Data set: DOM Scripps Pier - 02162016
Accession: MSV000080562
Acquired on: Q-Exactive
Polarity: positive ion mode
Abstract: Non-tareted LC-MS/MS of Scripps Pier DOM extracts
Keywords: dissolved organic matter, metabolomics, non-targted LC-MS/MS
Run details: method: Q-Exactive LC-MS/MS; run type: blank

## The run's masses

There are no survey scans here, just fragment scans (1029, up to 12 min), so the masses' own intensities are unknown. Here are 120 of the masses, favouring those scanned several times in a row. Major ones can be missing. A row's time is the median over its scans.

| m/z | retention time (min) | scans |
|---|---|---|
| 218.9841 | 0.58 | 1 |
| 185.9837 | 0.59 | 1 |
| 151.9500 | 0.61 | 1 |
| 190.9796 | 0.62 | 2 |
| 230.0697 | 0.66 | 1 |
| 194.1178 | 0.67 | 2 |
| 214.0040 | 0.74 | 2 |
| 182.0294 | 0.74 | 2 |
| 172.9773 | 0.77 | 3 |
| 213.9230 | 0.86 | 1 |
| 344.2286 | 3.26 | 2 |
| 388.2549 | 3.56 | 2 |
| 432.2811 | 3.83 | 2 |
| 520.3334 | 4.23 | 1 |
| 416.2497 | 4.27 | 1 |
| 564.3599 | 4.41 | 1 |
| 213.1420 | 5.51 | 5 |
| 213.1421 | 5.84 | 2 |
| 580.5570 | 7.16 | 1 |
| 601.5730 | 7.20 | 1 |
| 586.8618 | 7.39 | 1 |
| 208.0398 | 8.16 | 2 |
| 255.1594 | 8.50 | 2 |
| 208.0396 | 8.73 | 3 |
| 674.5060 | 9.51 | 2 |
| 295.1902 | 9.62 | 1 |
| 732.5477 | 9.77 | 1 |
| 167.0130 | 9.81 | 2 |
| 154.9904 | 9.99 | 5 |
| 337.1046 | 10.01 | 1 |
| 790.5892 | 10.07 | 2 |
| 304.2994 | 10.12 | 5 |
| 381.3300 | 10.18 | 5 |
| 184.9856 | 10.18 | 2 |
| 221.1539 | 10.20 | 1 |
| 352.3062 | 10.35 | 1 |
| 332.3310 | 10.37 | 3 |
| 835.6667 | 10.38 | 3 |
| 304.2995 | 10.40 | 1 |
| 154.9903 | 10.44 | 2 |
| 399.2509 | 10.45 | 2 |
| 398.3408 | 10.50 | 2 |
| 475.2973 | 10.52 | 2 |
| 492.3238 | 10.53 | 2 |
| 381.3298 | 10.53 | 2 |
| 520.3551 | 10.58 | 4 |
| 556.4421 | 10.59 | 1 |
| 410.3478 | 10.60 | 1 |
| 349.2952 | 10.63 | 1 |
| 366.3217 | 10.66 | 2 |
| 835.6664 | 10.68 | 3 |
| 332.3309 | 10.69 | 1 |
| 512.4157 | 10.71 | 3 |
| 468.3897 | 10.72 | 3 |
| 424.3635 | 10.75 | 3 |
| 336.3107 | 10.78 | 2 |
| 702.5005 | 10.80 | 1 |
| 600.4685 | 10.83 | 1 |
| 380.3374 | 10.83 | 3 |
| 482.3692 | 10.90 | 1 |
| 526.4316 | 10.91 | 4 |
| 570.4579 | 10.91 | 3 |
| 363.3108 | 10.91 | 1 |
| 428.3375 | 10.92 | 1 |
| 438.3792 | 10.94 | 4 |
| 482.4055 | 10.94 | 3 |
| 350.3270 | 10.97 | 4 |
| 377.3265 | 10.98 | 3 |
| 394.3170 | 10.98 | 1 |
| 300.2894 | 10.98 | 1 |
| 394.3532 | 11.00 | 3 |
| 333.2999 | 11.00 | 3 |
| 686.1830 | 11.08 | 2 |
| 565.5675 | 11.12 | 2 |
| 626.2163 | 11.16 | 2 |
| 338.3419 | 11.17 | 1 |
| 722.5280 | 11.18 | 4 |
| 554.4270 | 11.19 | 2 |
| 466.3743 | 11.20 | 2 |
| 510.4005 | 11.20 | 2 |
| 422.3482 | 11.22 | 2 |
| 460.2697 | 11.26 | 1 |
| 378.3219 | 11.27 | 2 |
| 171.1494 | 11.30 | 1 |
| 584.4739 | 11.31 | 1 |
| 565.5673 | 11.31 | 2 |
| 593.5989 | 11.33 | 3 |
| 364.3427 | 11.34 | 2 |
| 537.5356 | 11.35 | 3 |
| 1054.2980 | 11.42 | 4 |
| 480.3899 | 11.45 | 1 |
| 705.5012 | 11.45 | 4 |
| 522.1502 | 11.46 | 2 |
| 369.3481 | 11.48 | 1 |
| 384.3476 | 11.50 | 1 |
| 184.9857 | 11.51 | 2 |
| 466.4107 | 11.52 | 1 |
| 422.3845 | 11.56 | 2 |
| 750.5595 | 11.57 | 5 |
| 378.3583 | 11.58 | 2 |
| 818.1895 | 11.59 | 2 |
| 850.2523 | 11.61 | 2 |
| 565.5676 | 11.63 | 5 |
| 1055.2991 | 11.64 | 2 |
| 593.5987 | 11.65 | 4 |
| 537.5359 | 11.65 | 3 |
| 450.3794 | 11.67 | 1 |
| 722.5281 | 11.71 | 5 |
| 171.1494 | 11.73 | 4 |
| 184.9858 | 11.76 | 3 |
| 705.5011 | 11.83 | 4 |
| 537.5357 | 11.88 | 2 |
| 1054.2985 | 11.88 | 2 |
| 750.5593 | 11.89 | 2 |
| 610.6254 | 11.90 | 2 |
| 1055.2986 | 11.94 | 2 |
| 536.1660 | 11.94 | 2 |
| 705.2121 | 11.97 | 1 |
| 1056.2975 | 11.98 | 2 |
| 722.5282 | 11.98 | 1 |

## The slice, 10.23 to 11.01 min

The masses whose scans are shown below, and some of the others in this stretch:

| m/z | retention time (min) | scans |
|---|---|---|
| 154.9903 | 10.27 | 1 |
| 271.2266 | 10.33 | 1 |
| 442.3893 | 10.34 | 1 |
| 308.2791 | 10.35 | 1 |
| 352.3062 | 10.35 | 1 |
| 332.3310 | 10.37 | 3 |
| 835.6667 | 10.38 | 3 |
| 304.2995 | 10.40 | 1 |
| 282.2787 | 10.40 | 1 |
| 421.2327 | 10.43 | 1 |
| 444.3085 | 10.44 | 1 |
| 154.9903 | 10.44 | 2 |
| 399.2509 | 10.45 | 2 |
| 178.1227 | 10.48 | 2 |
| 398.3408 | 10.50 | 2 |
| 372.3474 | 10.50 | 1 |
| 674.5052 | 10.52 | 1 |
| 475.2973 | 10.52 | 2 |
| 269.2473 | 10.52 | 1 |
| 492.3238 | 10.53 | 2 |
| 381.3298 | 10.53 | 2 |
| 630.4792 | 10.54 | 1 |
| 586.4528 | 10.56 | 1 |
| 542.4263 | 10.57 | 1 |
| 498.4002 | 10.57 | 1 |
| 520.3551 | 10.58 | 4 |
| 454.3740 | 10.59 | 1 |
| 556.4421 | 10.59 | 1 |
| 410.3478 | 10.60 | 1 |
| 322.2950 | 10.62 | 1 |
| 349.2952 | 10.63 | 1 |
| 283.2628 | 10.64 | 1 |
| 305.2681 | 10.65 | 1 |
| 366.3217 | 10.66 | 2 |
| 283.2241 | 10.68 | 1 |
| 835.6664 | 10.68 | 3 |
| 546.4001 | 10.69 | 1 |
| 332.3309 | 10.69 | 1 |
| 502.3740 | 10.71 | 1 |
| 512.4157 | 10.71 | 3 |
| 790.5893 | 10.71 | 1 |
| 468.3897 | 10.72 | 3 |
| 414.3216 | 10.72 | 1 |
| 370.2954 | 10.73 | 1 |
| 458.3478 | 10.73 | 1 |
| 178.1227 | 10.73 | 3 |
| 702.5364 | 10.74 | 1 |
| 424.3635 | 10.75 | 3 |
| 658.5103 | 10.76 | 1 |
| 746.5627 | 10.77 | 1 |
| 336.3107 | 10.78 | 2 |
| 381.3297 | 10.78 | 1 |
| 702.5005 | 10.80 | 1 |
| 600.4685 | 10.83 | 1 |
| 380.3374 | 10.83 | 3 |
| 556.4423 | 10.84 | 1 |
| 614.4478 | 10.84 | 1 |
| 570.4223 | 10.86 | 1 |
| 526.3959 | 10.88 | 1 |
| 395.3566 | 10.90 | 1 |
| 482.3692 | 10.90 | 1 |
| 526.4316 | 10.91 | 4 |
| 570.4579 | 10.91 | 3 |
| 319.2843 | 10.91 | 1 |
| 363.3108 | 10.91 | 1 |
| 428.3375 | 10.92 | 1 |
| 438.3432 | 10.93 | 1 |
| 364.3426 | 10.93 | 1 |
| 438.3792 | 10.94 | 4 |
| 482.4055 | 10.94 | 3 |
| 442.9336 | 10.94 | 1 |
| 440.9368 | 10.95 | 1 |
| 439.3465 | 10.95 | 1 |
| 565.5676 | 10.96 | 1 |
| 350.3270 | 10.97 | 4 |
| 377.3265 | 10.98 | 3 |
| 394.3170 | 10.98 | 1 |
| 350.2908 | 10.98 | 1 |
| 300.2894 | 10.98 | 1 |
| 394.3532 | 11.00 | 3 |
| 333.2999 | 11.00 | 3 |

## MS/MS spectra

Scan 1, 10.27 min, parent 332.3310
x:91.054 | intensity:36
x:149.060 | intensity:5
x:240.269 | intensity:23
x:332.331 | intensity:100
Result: Ion formula C23H42N+; adduct and structure open. Estimated probability 1.00. Class: Benzene and substituted derivatives.
Peak assignments:
  332.331: precursor
  240.269: C16H34N+ loss of C7H8
  91.054: C7H7+

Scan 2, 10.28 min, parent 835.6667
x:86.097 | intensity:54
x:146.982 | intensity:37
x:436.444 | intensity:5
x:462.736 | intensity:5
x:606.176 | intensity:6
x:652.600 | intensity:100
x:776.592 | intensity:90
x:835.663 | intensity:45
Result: Lipid SM 42:2;O2 (C47H93N2O6P, [M+Na]+); chains and positions are not fixed. Estimated probability 0.96.
Peak assignments:
  835.663: precursor
  776.592: C44H84NNaO6P+ loss of C3H9N
  86.097: C5H12N+

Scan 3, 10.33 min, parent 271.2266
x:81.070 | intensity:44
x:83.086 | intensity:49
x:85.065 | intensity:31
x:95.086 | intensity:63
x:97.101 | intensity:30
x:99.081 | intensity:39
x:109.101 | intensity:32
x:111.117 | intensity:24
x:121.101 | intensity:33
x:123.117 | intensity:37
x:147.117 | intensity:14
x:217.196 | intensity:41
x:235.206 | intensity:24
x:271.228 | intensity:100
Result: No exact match. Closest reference: 12-Hydroxy lauric acid, O=C(O)CCCCCCCCCCCO ([M+H]+ 217.1798), shifted by +54.0470 (+C4H6). Formula C16H30O3, [M+H]+. The formula is firmer than the structure.
Peak assignments:
  271.228: precursor
  235.206: C16H27O+ loss of 2 H2O
  217.196: C16H25+ loss of 3 H2O
  147.117: C11H15+
  123.117: C9H15+
  121.101: C9H13+
  111.117: C8H15+
  109.101: C8H13+
  99.081: C6H11O+
  97.101: C7H13+
  95.086: C7H11+
  85.065: C5H9O+
  83.086: C6H11+
  81.070: C6H9+

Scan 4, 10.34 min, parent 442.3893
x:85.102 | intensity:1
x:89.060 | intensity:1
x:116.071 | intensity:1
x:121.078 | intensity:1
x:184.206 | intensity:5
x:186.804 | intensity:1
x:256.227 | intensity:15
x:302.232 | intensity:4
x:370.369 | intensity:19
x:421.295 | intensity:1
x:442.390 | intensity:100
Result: Ion formula probably C26H52NO4+. Estimated probability 0.66.
Peak assignments:
  442.390: precursor
  370.369: C23H48NO2+ loss of C3H4O2
  302.232: C16H32NO4+
  256.227: C15H30NO2+
  184.206: C12H26N+
  116.071: C5H10NO2+
  85.102: C6H13+

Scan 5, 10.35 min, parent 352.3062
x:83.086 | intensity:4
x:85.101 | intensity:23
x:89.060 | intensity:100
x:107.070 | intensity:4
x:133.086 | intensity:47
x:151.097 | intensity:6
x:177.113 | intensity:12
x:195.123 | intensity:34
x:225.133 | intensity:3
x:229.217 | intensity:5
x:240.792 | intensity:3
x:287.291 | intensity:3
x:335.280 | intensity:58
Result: C18H42NO5+; most likely C18H38O5 as [M+NH4]+. No structure assigned. Estimated probability 0.99. Class: Organooxygen compounds.
Candidates for C18H38O5 [M+NH4]+, with the chance of each:
  0.37 2-[2-[2-(2-decoxyethoxy)ethoxy]ethoxy]ethanol, CCCCCCCCCCOCCOCCOCCOCCO
  0.05 2-[2-[2-[2-(8-methylnonoxy)ethoxy]ethoxy]ethoxy]ethanol, CC(C)CCCCCCCOCCOCCOCCOCCO
  0.58 not listed
Peak assignments:
  335.280: C18H39O5+ loss of NH3
  195.123: C8H19O5+
  151.097: C6H15O4+
  107.070: C4H11O3+
  85.101: C6H13+
  83.086: C6H11+

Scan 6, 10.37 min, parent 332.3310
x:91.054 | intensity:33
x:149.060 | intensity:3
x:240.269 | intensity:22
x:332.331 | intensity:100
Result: Ion formula C23H42N+; adduct and structure open. Estimated probability 1.00. Class: Benzene and substituted derivatives.
Peak assignments:
  332.331: precursor
  240.269: C16H34N+ loss of C7H8
  91.054: C7H7+

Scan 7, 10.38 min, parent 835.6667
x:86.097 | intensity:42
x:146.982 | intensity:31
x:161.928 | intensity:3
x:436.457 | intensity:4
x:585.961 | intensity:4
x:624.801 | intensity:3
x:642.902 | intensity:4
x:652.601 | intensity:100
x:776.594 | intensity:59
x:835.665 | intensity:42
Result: Lipid SM 42:2;O2 (C47H93N2O6P, [M+Na]+); chains and positions are not fixed. Estimated probability 0.96.
Peak assignments:
  835.665: precursor
  776.594: C44H84NNaO6P+ loss of C3H9N
  86.097: C5H12N+

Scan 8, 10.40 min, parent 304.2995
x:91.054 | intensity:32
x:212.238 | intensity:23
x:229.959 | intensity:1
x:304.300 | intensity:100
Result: Ion formula C21H38N+; adduct and structure open. Estimated probability 1.00. Class: Benzene and substituted derivatives.
Peak assignments:
  304.300: precursor
  212.238: C14H30N+ loss of C7H8
  91.054: C7H7+

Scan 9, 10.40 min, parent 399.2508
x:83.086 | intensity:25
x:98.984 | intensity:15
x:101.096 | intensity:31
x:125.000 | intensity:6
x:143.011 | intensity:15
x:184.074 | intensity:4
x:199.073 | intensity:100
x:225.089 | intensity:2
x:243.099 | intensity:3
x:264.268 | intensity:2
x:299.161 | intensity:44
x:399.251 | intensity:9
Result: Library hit: Tri(butoxyethyl)phosphate; C18H39O7P; [M+H]+; O(CCOCCCC)P(=O)(OCCOCCCC)OCCOCCCC. No standard was run, so an isomer is possible. Compound class: Organic acids and derivatives > Organic phosphoric acids and derivatives.
Peak assignments:
  399.251: precursor
  299.161: C12H28O6P+ (*OP(=O)(OCCOCCCC)OCCOCCCC)
  243.099: C8H20O6P+
  225.089: C8H18O5P+
  199.073: C6H16O5P+
  143.011: C2H8O5P+
  125.000: C2H6O4P+
  101.096: C6H13O+ (*CCOCCCC)
  98.984: H4O4P+
  83.086: C6H11+

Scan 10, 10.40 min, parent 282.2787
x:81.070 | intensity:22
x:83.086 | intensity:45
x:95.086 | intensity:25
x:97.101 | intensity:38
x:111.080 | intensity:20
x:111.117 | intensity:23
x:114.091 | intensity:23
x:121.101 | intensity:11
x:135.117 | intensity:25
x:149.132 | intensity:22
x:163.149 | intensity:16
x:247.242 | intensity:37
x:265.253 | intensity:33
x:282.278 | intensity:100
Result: [M+H]+ of C18H35NO. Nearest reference: FA 18:1 amide; the fit is partial.
Peak assignments:
  282.278: precursor
  265.253: C18H33O+ loss of NH3
  247.242: C18H31+ loss of H2O + NH3
  149.132: C11H17+
  135.117: C10H15+
  121.101: C9H13+
  114.091: C6H12NO+
  111.117: C8H15+
  111.080: C7H11O+
  97.101: C7H13+
  95.086: C7H11+
  83.086: C6H11+
  81.070: C6H9+

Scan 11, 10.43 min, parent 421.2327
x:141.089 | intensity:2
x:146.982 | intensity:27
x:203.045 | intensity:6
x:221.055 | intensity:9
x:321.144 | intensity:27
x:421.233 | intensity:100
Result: Appears at about the same time as scan 9, and the two masses fit one molecule, C18H39O7P, as [M+H]+ there and [M+Na]+ here. The ion is then C18H39NaO7P+.
Candidates for C18H39O7P [M+Na]+, with the chance of each:
  0.17 Tri(butoxyethyl)phosphate, CCCCOCCOP(=O)(OCCOCCCC)OCCOCCCC
  0.83 not listed
Peak assignments:
  421.233: precursor
  321.144: C12H27NaO6P+
  221.055: C6H15NaO5P+
  203.045: C6H13NaO4P+
  146.982: C2H5NaO4P+
  141.089: C6H14NaO2+

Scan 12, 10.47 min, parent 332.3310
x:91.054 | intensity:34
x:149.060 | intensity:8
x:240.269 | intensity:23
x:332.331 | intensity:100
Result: Ion formula C23H42N+; adduct and structure open. Estimated probability 1.00. Class: Benzene and substituted derivatives.
Peak assignments:
  332.331: precursor
  240.269: C16H34N+ loss of C7H8
  91.054: C7H7+

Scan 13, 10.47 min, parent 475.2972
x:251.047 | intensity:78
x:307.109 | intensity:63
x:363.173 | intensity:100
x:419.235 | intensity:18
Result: Tentatively bis(2,4-ditert-butylphenyl) hydrogen phosphate, CC(C)(C)c1ccc(OP(=O)(O)Oc2ccc(C(C)(C)C)cc2C(C)(C)C)c(C(C)(C)C)c1 (C28H43O4P, [M+H]+). Estimated probability 0.59.
Candidates for C28H43O4P [M+H]+, with the chance of each:
  0.59 bis(2,4-ditert-butylphenyl) hydrogen phosphate, CC(C)(C)c1ccc(OP(=O)(O)Oc2ccc(C(C)(C)C)cc2C(C)(C)C)c(C(C)(C)C)c1
  0.41 not listed
Peak assignments:
  419.235: C24H36O4P+ loss of C4H8
  363.173: C20H28O4P+
  307.109: C16H20O4P+
  251.047: C12H12O4P+

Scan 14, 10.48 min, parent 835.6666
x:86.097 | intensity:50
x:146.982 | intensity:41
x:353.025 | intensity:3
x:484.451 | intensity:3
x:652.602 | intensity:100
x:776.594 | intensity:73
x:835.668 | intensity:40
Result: Lipid SM 42:2;O2 (C47H93N2O6P, [M+Na]+); chains and positions are not fixed. Estimated probability 0.96.
Peak assignments:
  835.668: precursor
  776.594: C44H84NNaO6P+ loss of C3H9N
  86.097: C5H12N+

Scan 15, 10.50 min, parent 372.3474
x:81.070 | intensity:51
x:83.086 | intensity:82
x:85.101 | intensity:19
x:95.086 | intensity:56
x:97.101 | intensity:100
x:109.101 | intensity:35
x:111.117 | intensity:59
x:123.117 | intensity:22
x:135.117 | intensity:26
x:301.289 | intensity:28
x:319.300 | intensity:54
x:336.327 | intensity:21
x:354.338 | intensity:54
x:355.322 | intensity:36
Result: Ion formula C22H46NO3+; adduct and structure open. Estimated probability 1.00.
Peak assignments:
  355.322: C22H43O3+ loss of NH3
  354.338: C22H44NO2+ loss of H2O
  336.327: C22H42NO+ loss of 2 H2O
  319.300: C22H39O+ loss of 2 H2O + NH3
  301.289: C22H37+
  135.117: C10H15+
  123.117: C9H15+
  111.117: C8H15+
  109.101: C8H13+
  97.101: C7H13+
  95.086: C7H11+
  85.101: C6H13+
  83.086: C6H11+
  81.070: C6H9+

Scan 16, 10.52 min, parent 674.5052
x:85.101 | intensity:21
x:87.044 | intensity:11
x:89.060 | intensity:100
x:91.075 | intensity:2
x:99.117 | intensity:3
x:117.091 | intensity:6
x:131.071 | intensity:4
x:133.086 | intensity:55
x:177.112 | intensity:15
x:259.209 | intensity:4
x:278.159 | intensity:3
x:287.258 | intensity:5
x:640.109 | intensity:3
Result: [M+NH4]+ of C33H68O12; a weak lead is CCCCCCCCCCCOCCOCCOCCOCCOCCOCCOCCOCCOCCOCCOCCO or something close to it. Estimated probability 0.61. Class: Organooxygen compounds.
Peak assignments:
  287.258: C17H35O3+
  177.112: C8H17O4+
  133.086: C6H13O3+
  117.091: C6H13O2+
  89.060: C4H9O2+
  87.044: C4H7O2+
  85.101: C6H13+

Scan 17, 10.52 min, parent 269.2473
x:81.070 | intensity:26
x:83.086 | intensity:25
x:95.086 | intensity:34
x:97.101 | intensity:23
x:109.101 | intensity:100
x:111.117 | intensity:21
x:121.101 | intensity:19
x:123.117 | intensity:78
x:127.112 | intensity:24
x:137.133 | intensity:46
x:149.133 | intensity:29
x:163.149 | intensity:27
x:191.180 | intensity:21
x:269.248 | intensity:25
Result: C17H33O2+; most likely C17H32O2 as [M+H]+. No structure assigned. Estimated probability 0.83.
Peak assignments:
  269.248: precursor
  191.180: C14H23+
  137.133: C10H17+
  127.112: C8H15O+
  123.117: C9H15+
  121.101: C9H13+
  111.117: C8H15+
  109.101: C8H13+
  97.101: C7H13+
  95.086: C7H11+
  83.086: C6H11+
  81.070: C6H9+

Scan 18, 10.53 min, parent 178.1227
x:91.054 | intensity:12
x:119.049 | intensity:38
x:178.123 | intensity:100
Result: Ion formula C11H16NO+; adduct and structure open. Estimated probability 1.00.
Candidates for C11H16NO [M]+, with the chance of each:
  0.28 trimethyl(phenacyl)azanium, C[N+](C)(C)CC(=O)c1ccccc1
  0.18 (2-formylphenyl)methyl-trimethylazanium, C[N+](C)(C)Cc1ccccc1C=O
  0.13 [(E)-2-(4-hydroxyphenyl)ethenyl]-trimethylazanium, C[N+](C)(C)C=Cc1ccc(O)cc1
  0.05 trimethyl-(4-methylbenzoyl)azanium, Cc1ccc(C(=O)[N+](C)(C)C)cc1
  0.36 not listed
Peak assignments:
  178.123: precursor
  119.049: C8H7O+ loss of C3H9N
  91.054: C7H7+ loss of C4H9NO

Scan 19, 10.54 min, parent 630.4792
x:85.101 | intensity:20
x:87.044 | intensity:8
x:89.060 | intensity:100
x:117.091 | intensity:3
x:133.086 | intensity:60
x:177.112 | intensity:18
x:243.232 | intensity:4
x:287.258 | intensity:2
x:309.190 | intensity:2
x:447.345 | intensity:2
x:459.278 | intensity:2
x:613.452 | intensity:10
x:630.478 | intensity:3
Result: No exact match. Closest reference: Polidocanol, CCCCCCCCCCCCOCCOCCOCCOCCOCCOCCOCCOCCOCCO ([M+NH4]+ 600.4681), shifted by +30.0106 (+CH2O). Likely C31H64O11, observed as [M+NH4]+. The link is tentative.
Peak assignments:
  630.478: precursor
  613.452: C31H65O11+ loss of NH3
  309.190: C14H29O7+
  287.258: C17H35O3+
  243.232: C15H31O2+
  177.112: C8H17O4+
  133.086: C6H13O3+
  117.091: C6H13O2+
  89.060: C4H9O2+
  87.044: C4H7O2+
  85.101: C6H13+

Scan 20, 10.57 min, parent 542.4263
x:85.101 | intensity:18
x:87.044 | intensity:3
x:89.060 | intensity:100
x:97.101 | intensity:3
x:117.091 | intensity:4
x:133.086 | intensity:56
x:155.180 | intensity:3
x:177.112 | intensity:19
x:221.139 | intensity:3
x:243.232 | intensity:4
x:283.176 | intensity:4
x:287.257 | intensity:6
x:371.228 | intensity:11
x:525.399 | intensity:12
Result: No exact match. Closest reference: Polidocanol, CCCCCCCCCCCCOCCOCCOCCOCCOCCOCCOCCOCCOCCO ([M+NH4]+ 600.4681), shifted by -58.0419 (-C3H6O). Likely C27H56O9, observed as [M+NH4]+. The formula is firmer than the structure.
Peak assignments:
  525.399: C27H57O9+ loss of NH3
  371.228: C16H35O9+
  283.176: C12H27O7+
  243.232: C15H31O2+
  221.139: C10H21O5+
  177.112: C8H17O4+
  155.180: C11H23+
  133.086: C6H13O3+
  117.091: C6H13O2+
  97.101: C7H13+
  89.060: C4H9O2+
  87.044: C4H7O2+
  85.101: C6H13+

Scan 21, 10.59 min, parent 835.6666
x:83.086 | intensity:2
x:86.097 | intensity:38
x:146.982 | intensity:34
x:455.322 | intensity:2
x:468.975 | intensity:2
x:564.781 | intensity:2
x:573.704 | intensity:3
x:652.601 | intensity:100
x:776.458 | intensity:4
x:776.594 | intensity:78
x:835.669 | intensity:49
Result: Lipid SM 42:2;O2 (C47H93N2O6P, [M+Na]+); chains and positions are not fixed. Estimated probability 0.96.
Peak assignments:
  835.669: precursor
  776.594: C44H84NNaO6P+ loss of C3H9N
  86.097: C5H12N+

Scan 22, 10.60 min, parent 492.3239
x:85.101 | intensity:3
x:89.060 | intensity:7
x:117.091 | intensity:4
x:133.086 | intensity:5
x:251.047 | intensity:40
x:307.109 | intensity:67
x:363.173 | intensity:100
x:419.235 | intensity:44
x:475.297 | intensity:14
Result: Comes out with scan 13, and the two masses fit one molecule, C28H43O4P, as [M+H]+ there and [M+NH4]+ here. Tentatively bis(2,4-ditert-butylphenyl) hydrogen phosphate, CC(C)(C)c1ccc(OP(=O)(O)Oc2ccc(C(C)(C)C)cc2C(C)(C)C)c(C(C)(C)C)c1 (C28H43O4P, [M+NH4]+). Estimated probability 0.63. Class: Organic phosphoric acids and derivatives.
Candidates for C28H43O4P [M+NH4]+, with the chance of each:
  0.63 bis(2,4-ditert-butylphenyl) hydrogen phosphate, CC(C)(C)c1ccc(OP(=O)(O)Oc2ccc(C(C)(C)C)cc2C(C)(C)C)c(C(C)(C)C)c1
  0.04 bis(2,6-ditert-butylphenyl) hydrogen phosphate, CC(C)(C)c1cccc(C(C)(C)C)c1OP(=O)(O)Oc1c(C(C)(C)C)cccc1C(C)(C)C
  0.03 bis(3,5-ditert-butylphenyl) hydrogen phosphate, CC(C)(C)c1cc(OP(=O)(O)Oc2cc(C(C)(C)C)cc(C(C)(C)C)c2)cc(C(C)(C)C)c1
  0.30 not listed
Peak assignments:
  475.297: C28H44O4P+ loss of NH3
  419.235: C24H36O4P+ loss of C4H11N
  363.173: C20H28O4P+
  307.109: C16H20O4P+

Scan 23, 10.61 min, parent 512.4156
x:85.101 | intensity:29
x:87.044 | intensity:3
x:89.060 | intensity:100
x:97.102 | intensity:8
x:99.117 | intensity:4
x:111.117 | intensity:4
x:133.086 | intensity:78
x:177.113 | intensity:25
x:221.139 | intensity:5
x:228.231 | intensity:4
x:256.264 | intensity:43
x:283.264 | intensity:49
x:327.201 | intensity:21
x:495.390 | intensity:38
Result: Ion formula C26H58NO8+; adduct and structure open. Estimated probability 0.99. Class: Organooxygen compounds.
Peak assignments:
  495.390: C26H55O8+ loss of NH3
  327.201: C14H31O8+
  256.264: C16H34NO+
  228.231: C14H30NO+
  221.139: C10H21O5+
  177.113: C8H17O4+
  133.086: C6H13O3+
  99.117: C7H15+
  97.102: C7H13+
  89.060: C4H9O2+
  85.101: C6H13+

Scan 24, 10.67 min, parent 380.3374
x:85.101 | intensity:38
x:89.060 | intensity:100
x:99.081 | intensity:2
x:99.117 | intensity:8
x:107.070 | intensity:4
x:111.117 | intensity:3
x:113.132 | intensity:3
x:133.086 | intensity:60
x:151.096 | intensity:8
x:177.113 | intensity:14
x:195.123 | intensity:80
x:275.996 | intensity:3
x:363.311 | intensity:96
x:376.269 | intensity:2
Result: Likely 3,6,9,12-Tetraoxatetracosan-1-ol, CCCCCCCCCCCCOCCOCCOCCOCCO or a close isomer (C20H42O5, [M+NH4]+). Estimated probability 0.83. Class: Organooxygen compounds.
Peak assignments:
  363.311: C20H43O5+ loss of NH3
  195.123: C8H19O5+
  151.096: C6H15O4+
  107.070: C4H11O3+
  99.117: C7H15+
  85.101: C6H13+

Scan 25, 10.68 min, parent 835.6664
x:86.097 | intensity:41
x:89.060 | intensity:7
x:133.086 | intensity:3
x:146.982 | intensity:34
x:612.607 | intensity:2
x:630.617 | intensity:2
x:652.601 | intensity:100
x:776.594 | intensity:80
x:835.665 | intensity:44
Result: Lipid SM 42:2;O2 (C47H93N2O6P, [M+Na]+); chains and positions are not fixed. Estimated probability 0.96.
Peak assignments:
  835.665: precursor
  776.594: C44H84NNaO6P+ loss of C3H9N
  146.982: C2H5NaO4P+
  86.097: C5H12N+

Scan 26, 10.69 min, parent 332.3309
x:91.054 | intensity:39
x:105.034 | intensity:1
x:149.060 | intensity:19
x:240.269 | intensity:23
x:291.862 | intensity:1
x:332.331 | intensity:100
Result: Ion formula C23H42N+; adduct and structure open. Estimated probability 1.00. Class: Benzene and substituted derivatives.
Peak assignments:
  332.331: precursor
  240.269: C16H34N+ loss of C7H8
  91.054: C7H7+

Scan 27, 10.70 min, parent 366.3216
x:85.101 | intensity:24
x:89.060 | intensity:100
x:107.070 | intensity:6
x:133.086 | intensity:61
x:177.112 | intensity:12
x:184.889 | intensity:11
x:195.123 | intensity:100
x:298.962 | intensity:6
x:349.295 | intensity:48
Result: C19H44NO5+; most likely C19H40O5 as [M+NH4]+. No structure assigned. Estimated probability 0.99. Class: Organooxygen compounds.
Candidates for C19H40O5 [M+NH4]+, with the chance of each:
  0.49 2-[2-[2-(2-undecoxyethoxy)ethoxy]ethoxy]ethanol, CCCCCCCCCCCOCCOCCOCCOCCO
  0.51 not listed
Peak assignments:
  349.295: C19H41O5+ loss of NH3
  195.123: C8H19O5+
  107.070: C4H11O3+
  85.101: C6H13+

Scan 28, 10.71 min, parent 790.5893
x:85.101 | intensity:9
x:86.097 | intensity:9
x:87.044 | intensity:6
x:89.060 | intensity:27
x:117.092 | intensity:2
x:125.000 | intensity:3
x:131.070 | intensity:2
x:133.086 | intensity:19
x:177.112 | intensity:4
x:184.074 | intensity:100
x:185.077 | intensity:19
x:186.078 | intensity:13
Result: Formula: undetermined. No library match.

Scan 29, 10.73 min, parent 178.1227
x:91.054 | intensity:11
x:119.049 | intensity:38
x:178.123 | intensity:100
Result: Ion formula C11H16NO+; adduct and structure open. Estimated probability 1.00.
Candidates for C11H16NO [M]+, with the chance of each:
  0.15 trimethyl(phenacyl)azanium, C[N+](C)(C)CC(=O)c1ccccc1
  0.05 (2-formylphenyl)methyl-trimethylazanium, C[N+](C)(C)Cc1ccccc1C=O
  0.80 not listed
Peak assignments:
  178.123: precursor
  119.049: C8H7O+ loss of C3H9N
  91.054: C7H7+ loss of C4H9NO

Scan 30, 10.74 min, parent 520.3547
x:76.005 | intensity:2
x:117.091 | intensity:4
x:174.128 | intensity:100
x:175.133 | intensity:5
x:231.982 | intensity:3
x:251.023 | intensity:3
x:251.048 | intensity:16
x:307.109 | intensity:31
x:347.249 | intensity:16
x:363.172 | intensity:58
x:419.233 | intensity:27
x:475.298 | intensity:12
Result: Ion formula probably C30H51NO4P+. Estimated probability 0.87.
Peak assignments:
  475.298: C28H44O4P+ loss of C2H7N
  419.233: C24H36O4P+
  363.172: C20H28O4P+
  307.109: C16H20O4P+
  174.128: C12H16N+

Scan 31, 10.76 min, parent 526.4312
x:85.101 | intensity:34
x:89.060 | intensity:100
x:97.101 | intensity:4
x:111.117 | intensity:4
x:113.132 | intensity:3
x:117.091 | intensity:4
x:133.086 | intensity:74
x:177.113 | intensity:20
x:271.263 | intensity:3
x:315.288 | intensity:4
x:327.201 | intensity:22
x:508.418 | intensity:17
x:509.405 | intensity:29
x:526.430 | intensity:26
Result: C27H60NO8+; most likely C27H56O8 as [M+NH4]+. No structure assigned. Estimated probability 0.95.
Candidates for C27H56O8 [M+NH4]+, with the chance of each:
  0.19 CCCCCCCCCCCCCOCCOCCOCCOCCOCCOCCOCCO
  0.10 CCCCCCCCCCCC(C)OCCOCCOCCOCCOCCOCCOCCO (in silico)
  0.71 not listed
Peak assignments:
  526.430: precursor
  509.405: C27H57O8+ loss of NH3
  508.418: C27H58NO7+ loss of H2O
  327.201: C14H31O8+
  111.117: C8H15+
  85.101: C6H13+

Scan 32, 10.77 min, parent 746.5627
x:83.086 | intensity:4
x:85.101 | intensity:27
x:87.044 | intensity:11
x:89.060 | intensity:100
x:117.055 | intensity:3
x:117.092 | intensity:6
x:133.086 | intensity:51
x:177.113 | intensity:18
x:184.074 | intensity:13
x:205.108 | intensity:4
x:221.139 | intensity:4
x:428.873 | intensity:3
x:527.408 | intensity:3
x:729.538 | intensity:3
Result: C37H80NO13+; most likely C37H76O13 as [M+NH4]+. No structure assigned. A better scan would help confirm this. Estimated probability 0.71.
Candidates for C37H76O13 [M+NH4]+, with the chance of each:
  0.23 CCCCCCCCCCCCCOCCOCCOCCOCCOCCOCCOCCOCCOCCOCCOCCOCCO
  0.77 not listed
Peak assignments:
  205.108: C9H17O5+
  177.113: C8H17O4+
  133.086: C6H13O3+
  117.092: C6H13O2+
  89.060: C4H9O2+
  87.044: C4H7O2+
  85.101: C6H13+
  83.086: C6H11+

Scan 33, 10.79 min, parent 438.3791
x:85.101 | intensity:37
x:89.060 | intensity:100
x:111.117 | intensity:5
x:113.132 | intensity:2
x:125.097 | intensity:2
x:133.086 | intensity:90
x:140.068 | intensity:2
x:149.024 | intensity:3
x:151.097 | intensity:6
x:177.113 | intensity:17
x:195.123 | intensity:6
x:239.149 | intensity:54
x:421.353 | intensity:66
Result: C23H52NO6+; most likely C23H48O6 as [M+NH4]+. No structure assigned. Estimated probability 0.98. Class: Organooxygen compounds.
Peak assignments:
  421.353: C23H49O6+ loss of NH3
  239.149: C10H23O6+
  195.123: C8H19O5+
  151.097: C6H15O4+
  111.117: C8H15+
  85.101: C6H13+

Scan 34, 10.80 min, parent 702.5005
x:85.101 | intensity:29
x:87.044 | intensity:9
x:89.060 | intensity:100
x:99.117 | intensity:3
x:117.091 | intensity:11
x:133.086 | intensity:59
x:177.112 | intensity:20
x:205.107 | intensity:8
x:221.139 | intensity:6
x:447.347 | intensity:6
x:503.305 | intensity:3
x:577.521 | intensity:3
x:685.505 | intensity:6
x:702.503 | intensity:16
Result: Formula: undetermined. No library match.

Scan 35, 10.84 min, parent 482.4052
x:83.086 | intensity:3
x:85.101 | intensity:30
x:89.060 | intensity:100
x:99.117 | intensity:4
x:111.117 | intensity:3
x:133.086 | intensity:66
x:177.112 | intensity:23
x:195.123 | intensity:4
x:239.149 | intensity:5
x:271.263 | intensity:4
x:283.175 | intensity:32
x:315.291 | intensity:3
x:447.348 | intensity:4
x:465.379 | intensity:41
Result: C25H56NO7+; most likely C25H52O7 as [M+NH4]+. No structure assigned. Estimated probability 0.99.
Peak assignments:
  465.379: C25H53O7+ loss of NH3
  283.175: C12H27O7+
  239.149: C10H23O6+
  85.101: C6H13+

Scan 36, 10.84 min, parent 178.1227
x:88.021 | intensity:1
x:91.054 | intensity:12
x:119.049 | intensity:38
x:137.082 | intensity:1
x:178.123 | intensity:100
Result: Ion formula C11H16NO+; adduct and structure open. Estimated probability 1.00.
Candidates for C11H16NO [M]+, with the chance of each:
  0.12 [(E)-2-(4-hydroxyphenyl)ethenyl]-trimethylazanium, C[N+](C)(C)C=Cc1ccc(O)cc1
  0.10 trimethyl(phenacyl)azanium, C[N+](C)(C)CC(=O)c1ccccc1
  0.06 trimethyl-(4-methylbenzoyl)azanium, Cc1ccc(C(=O)[N+](C)(C)C)cc1
  0.05 (2-formylphenyl)methyl-trimethylazanium, C[N+](C)(C)Cc1ccccc1C=O
  0.67 not listed
Peak assignments:
  178.123: precursor
  119.049: C8H7O+ loss of C3H9N
  91.054: C7H7+ loss of C4H9NO

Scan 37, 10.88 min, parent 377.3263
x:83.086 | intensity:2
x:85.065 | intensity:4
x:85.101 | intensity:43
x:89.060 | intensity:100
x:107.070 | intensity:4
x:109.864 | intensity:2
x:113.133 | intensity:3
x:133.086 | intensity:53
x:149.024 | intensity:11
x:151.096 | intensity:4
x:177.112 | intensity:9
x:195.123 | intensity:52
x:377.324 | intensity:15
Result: C21H45O5+; most likely C21H44O5 as [M+H]+. No structure assigned. Estimated probability 0.98. Class: Organooxygen compounds.
Candidates for C21H44O5 [M+H]+, with the chance of each:
  0.43 2-[2-[2-(2-tridecoxyethoxy)ethoxy]ethoxy]ethanol, CCCCCCCCCCCCCOCCOCCOCCOCCO
  0.05 2-[2-[2-[2-(11-methyldodecoxy)ethoxy]ethoxy]ethoxy]ethanol, CC(C)CCCCCCCCCCOCCOCCOCCOCCO
  0.52 not listed
Peak assignments:
  377.324: precursor
  195.123: C8H19O5+
  151.096: C6H15O4+
  85.101: C6H13+

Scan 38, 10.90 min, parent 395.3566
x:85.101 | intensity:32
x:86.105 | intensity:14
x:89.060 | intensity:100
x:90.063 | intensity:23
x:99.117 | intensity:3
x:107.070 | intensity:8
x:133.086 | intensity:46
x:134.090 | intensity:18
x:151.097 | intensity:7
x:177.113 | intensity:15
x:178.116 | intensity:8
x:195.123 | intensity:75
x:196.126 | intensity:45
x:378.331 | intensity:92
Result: C21H48NO5+; most likely C21H44O5 as [M+NH4]+. No structure assigned. Estimated probability 0.86. Class: Organooxygen compounds. The selected precursor is its M+1 isotope peak.

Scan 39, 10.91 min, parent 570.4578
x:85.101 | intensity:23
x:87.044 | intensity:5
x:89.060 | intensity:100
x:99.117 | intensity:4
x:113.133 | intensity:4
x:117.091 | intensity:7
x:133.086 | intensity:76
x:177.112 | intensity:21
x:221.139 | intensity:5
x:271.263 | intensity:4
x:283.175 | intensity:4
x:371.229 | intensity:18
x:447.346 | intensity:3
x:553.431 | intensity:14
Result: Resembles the [M+NH4]+ spectrum of Polidocanol (CCCCCCCCCCCCOCCOCCOCCOCCOCCOCCOCCOCCOCCO, m/z 600.4681); the precursor differs by -CH2O. Formula C29H60O9, [M+NH4]+. The link is tentative.
Peak assignments:
  553.431: C29H61O9+ loss of NH3
  371.229: C16H35O9+
  283.175: C12H27O7+
  271.263: C17H35O2+
  221.139: C10H21O5+
  177.112: C8H17O4+
  133.086: C6H13O3+
  117.091: C6H13O2+
  113.133: C8H17+
  99.117: C7H15+
  89.060: C4H9O2+
  87.044: C4H7O2+
  85.101: C6H13+

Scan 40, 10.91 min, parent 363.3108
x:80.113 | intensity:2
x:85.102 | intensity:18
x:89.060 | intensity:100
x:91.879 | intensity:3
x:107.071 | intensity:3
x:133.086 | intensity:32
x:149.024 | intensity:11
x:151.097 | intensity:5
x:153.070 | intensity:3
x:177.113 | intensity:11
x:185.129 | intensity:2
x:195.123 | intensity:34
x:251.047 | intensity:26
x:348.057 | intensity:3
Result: This mass peaks at the same time as that of scan 24, and together they fit one molecule, C20H42O5, as [M+NH4]+ there and [M+H]+ here. [M+H]+ of C20H42O5; a weak lead is 3,6,9,12-Tetraoxatetracosan-1-ol, CCCCCCCCCCCCOCCOCCOCCOCCO or something close to it. Estimated probability 0.67. Class: Organooxygen compounds.
Peak assignments:
  195.123: C8H19O5+
  151.097: C6H15O4+
  85.102: C6H13+

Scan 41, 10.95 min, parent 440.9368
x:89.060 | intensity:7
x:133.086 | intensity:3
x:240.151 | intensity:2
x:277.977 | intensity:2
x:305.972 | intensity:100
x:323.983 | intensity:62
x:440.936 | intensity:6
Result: Ion formula probably C18H9Cl4N2O3+. Estimated probability 0.64.
Peak assignments:
  440.936: precursor
  305.972: C14H6Cl2NO3+

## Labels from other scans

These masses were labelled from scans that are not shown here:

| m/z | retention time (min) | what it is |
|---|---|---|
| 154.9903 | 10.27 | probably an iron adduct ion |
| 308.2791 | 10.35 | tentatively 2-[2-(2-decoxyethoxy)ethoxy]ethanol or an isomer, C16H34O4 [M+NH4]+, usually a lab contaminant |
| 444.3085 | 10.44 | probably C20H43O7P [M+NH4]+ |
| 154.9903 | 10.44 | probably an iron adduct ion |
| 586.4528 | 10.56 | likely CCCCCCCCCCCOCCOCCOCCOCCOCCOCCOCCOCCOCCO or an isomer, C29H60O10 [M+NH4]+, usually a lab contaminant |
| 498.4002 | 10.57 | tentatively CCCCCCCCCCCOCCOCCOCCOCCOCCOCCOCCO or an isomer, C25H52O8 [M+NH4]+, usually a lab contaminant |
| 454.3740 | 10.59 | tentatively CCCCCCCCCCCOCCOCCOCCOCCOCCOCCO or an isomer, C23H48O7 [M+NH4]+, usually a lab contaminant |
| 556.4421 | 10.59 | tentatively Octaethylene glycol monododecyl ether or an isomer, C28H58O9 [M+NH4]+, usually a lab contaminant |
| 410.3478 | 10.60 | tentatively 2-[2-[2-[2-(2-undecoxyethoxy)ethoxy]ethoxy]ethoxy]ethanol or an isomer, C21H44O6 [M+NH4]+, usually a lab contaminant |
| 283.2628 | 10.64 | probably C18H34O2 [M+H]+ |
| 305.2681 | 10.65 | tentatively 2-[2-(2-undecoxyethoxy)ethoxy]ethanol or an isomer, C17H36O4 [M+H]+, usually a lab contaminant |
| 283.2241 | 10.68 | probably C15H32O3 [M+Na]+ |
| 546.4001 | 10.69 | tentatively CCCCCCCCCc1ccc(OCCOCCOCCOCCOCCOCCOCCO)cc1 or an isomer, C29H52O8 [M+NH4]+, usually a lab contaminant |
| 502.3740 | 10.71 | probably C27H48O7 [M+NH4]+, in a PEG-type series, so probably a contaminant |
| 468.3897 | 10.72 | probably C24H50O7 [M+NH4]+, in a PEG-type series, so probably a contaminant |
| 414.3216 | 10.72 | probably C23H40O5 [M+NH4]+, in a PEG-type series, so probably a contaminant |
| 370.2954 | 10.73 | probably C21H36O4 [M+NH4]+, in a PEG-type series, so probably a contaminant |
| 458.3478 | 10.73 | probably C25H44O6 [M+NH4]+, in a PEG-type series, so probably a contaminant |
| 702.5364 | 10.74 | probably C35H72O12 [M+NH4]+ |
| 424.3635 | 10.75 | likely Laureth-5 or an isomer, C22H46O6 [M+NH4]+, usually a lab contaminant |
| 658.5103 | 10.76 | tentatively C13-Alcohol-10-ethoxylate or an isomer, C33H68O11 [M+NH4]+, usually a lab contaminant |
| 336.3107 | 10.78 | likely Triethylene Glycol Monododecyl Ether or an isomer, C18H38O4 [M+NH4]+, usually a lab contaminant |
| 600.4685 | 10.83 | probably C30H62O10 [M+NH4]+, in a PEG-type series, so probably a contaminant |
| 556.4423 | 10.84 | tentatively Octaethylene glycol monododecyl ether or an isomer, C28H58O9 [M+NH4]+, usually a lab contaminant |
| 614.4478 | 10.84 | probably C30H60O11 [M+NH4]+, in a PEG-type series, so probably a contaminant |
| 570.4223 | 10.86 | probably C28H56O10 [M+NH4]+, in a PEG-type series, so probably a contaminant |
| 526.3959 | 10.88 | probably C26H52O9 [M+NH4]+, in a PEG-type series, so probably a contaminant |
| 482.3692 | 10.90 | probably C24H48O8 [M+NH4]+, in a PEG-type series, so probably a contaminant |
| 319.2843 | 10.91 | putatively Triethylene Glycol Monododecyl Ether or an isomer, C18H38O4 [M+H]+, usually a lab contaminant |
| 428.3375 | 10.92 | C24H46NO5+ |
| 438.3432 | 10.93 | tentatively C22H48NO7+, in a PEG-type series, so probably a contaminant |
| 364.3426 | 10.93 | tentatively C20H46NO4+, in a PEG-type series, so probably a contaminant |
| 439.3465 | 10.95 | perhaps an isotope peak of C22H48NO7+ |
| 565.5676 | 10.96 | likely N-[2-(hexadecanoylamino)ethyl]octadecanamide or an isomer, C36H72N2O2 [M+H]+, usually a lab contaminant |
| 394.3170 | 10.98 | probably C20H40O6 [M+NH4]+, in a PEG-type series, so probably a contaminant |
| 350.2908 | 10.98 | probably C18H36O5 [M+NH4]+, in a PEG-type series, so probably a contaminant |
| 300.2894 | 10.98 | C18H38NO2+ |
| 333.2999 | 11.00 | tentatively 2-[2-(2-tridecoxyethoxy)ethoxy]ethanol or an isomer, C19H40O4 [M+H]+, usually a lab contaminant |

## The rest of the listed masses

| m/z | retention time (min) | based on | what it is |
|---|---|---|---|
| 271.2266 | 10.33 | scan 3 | probably C16H30O3 [M+H]+ |
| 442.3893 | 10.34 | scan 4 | tentatively C26H52NO4+ |
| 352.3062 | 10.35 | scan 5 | probably C18H38O5 [M+NH4]+ |
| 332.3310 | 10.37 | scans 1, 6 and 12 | C23H42N+ |
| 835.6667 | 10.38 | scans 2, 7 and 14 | SM 42:2;O2, C47H93N2O6P [M+Na]+ |
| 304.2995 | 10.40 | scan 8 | C21H38N+ |
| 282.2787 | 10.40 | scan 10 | tentatively FA 18:1 amide or an isomer, C18H35NO [M+H]+, usually a lab contaminant |
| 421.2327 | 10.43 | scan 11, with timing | probably [M+Na]+ of the molecule that gives 399.2509 (putatively Tri(butoxyethyl)phosphate), usually a lab contaminant |
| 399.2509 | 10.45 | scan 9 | putatively Tri(butoxyethyl)phosphate, C18H39O7P [M+H]+, usually a lab contaminant |
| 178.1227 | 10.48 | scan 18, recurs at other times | C11H16NO+ (perhaps background, or a peak's tail) |
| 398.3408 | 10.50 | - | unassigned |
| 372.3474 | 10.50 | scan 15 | C22H46NO3+ |
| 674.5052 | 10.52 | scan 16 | tentatively CCCCCCCCCCCOCCOCCOCCOCCOCCOCCOCCOCCOCCOCCOCCO or an isomer, C33H68O12 [M+NH4]+, usually a lab contaminant |
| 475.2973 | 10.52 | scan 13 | tentatively bis(2,4-ditert-butylphenyl) hydrogen phosphate, C28H43O4P [M+H]+, usually a lab contaminant |
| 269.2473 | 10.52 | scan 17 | probably C17H32O2 [M+H]+ |
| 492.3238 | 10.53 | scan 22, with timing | probably [M+NH4]+ of the molecule that gives 475.2973 (C28H43O4P), usually a lab contaminant |
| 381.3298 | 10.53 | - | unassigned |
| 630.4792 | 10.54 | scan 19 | probably C31H64O11 [M+NH4]+, in a PEG-type series, so probably a contaminant |
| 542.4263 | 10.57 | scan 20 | probably C27H56O9 [M+NH4]+, in a PEG-type series, so probably a contaminant |
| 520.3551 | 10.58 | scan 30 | tentatively C30H51NO4P+ |
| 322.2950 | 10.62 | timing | probably [M+NH4]+ of the molecule that gives 305.2681 (tentatively 2-[2-(2-undecoxyethoxy)ethoxy]ethanol or an isomer), usually a lab contaminant |
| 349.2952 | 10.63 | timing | probably [M+H]+ of the molecule that gives 366.3217 (C19H40O5), in a PEG-type series, so probably a contaminant |
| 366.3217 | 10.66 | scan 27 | probably C19H40O5 [M+NH4]+, in a PEG-type series, so probably a contaminant |
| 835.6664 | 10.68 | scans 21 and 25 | SM 42:2;O2, C47H93N2O6P [M+Na]+ |
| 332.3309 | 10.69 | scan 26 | C23H42N+ |
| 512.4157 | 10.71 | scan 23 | C26H58NO8+, in a PEG-type series, so probably a contaminant |
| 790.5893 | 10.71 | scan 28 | unassigned |
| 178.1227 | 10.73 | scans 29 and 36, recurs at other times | C11H16NO+ (perhaps background, or a peak's tail) |
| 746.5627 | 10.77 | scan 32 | probably C37H76O13 [M+NH4]+ |
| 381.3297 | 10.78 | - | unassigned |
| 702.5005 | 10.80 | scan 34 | unassigned |
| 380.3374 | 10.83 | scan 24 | likely 3,6,9,12-Tetraoxatetracosan-1-ol or an isomer, C20H42O5 [M+NH4]+, usually a lab contaminant |
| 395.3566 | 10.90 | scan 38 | perhaps an isotope peak of C21H48NO5+ |
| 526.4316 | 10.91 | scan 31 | probably C27H56O8 [M+NH4]+, in a PEG-type series, so probably a contaminant |
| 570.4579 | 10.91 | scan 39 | probably C29H60O9 [M+NH4]+, in a PEG-type series, so probably a contaminant |
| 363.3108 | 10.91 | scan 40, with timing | probably [M+H]+ of the molecule that gives 380.3374 (likely 3,6,9,12-Tetraoxatetracosan-1-ol or an isomer), usually a lab contaminant |
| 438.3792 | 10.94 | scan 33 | probably C23H48O6 [M+NH4]+, in a PEG-type series, so probably a contaminant |
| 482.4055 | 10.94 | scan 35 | probably C25H52O7 [M+NH4]+, in a PEG-type series, so probably a contaminant |
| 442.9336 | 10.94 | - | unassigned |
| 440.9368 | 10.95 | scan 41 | tentatively C18H9Cl4N2O3+ |
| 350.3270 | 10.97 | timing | probably [M+NH4]+ of the molecule that gives 333.2999 (tentatively 2-[2-(2-tridecoxyethoxy)ethoxy]ethanol or an isomer), usually a lab contaminant |
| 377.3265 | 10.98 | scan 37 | probably C21H44O5 [M+H]+ |
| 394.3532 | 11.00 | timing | probably [M+NH4]+ of the molecule that gives 377.3265 (C21H44O5) |

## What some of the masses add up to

- At 10.45 min, 2 masses probably come from one molecule, putatively Tri(butoxyethyl)phosphate (C18H39O7P), usually a lab contaminant: 399.2509 [M+H]+ and 421.2327 [M+Na]+.
- At 10.52 min, 2 masses probably come from one molecule, tentatively bis(2,4-ditert-butylphenyl) hydrogen phosphate (C28H43O4P), usually a lab contaminant: 475.2973 [M+H]+ and 492.3238 [M+NH4]+.
- At 10.65 min, 2 masses probably come from one molecule, tentatively 2-[2-(2-undecoxyethoxy)ethoxy]ethanol or an isomer (C17H36O4), usually a lab contaminant: 305.2681 [M+H]+ and 322.2950 [M+NH4]+.
- At 10.66 min, 2 masses probably come from one molecule, C19H40O5, in a PEG-type series, so probably a contaminant: 366.3217 [M+NH4]+ and 349.2952 [M+H]+.
- At 10.83 min, 2 masses probably come from one molecule, likely 3,6,9,12-Tetraoxatetracosan-1-ol or an isomer (C20H42O5), usually a lab contaminant: 380.3374 [M+NH4]+ and 363.3108 [M+H]+.
- At 10.98 min, 2 masses probably come from one molecule, C21H44O5: 377.3265 [M+H]+ and 394.3532 [M+NH4]+.
- At 11.00 min, 2 masses probably come from one molecule, tentatively 2-[2-(2-tridecoxyethoxy)ethoxy]ethanol or an isomer (C19H40O4), usually a lab contaminant: 333.2999 [M+H]+ and 350.3270 [M+NH4]+.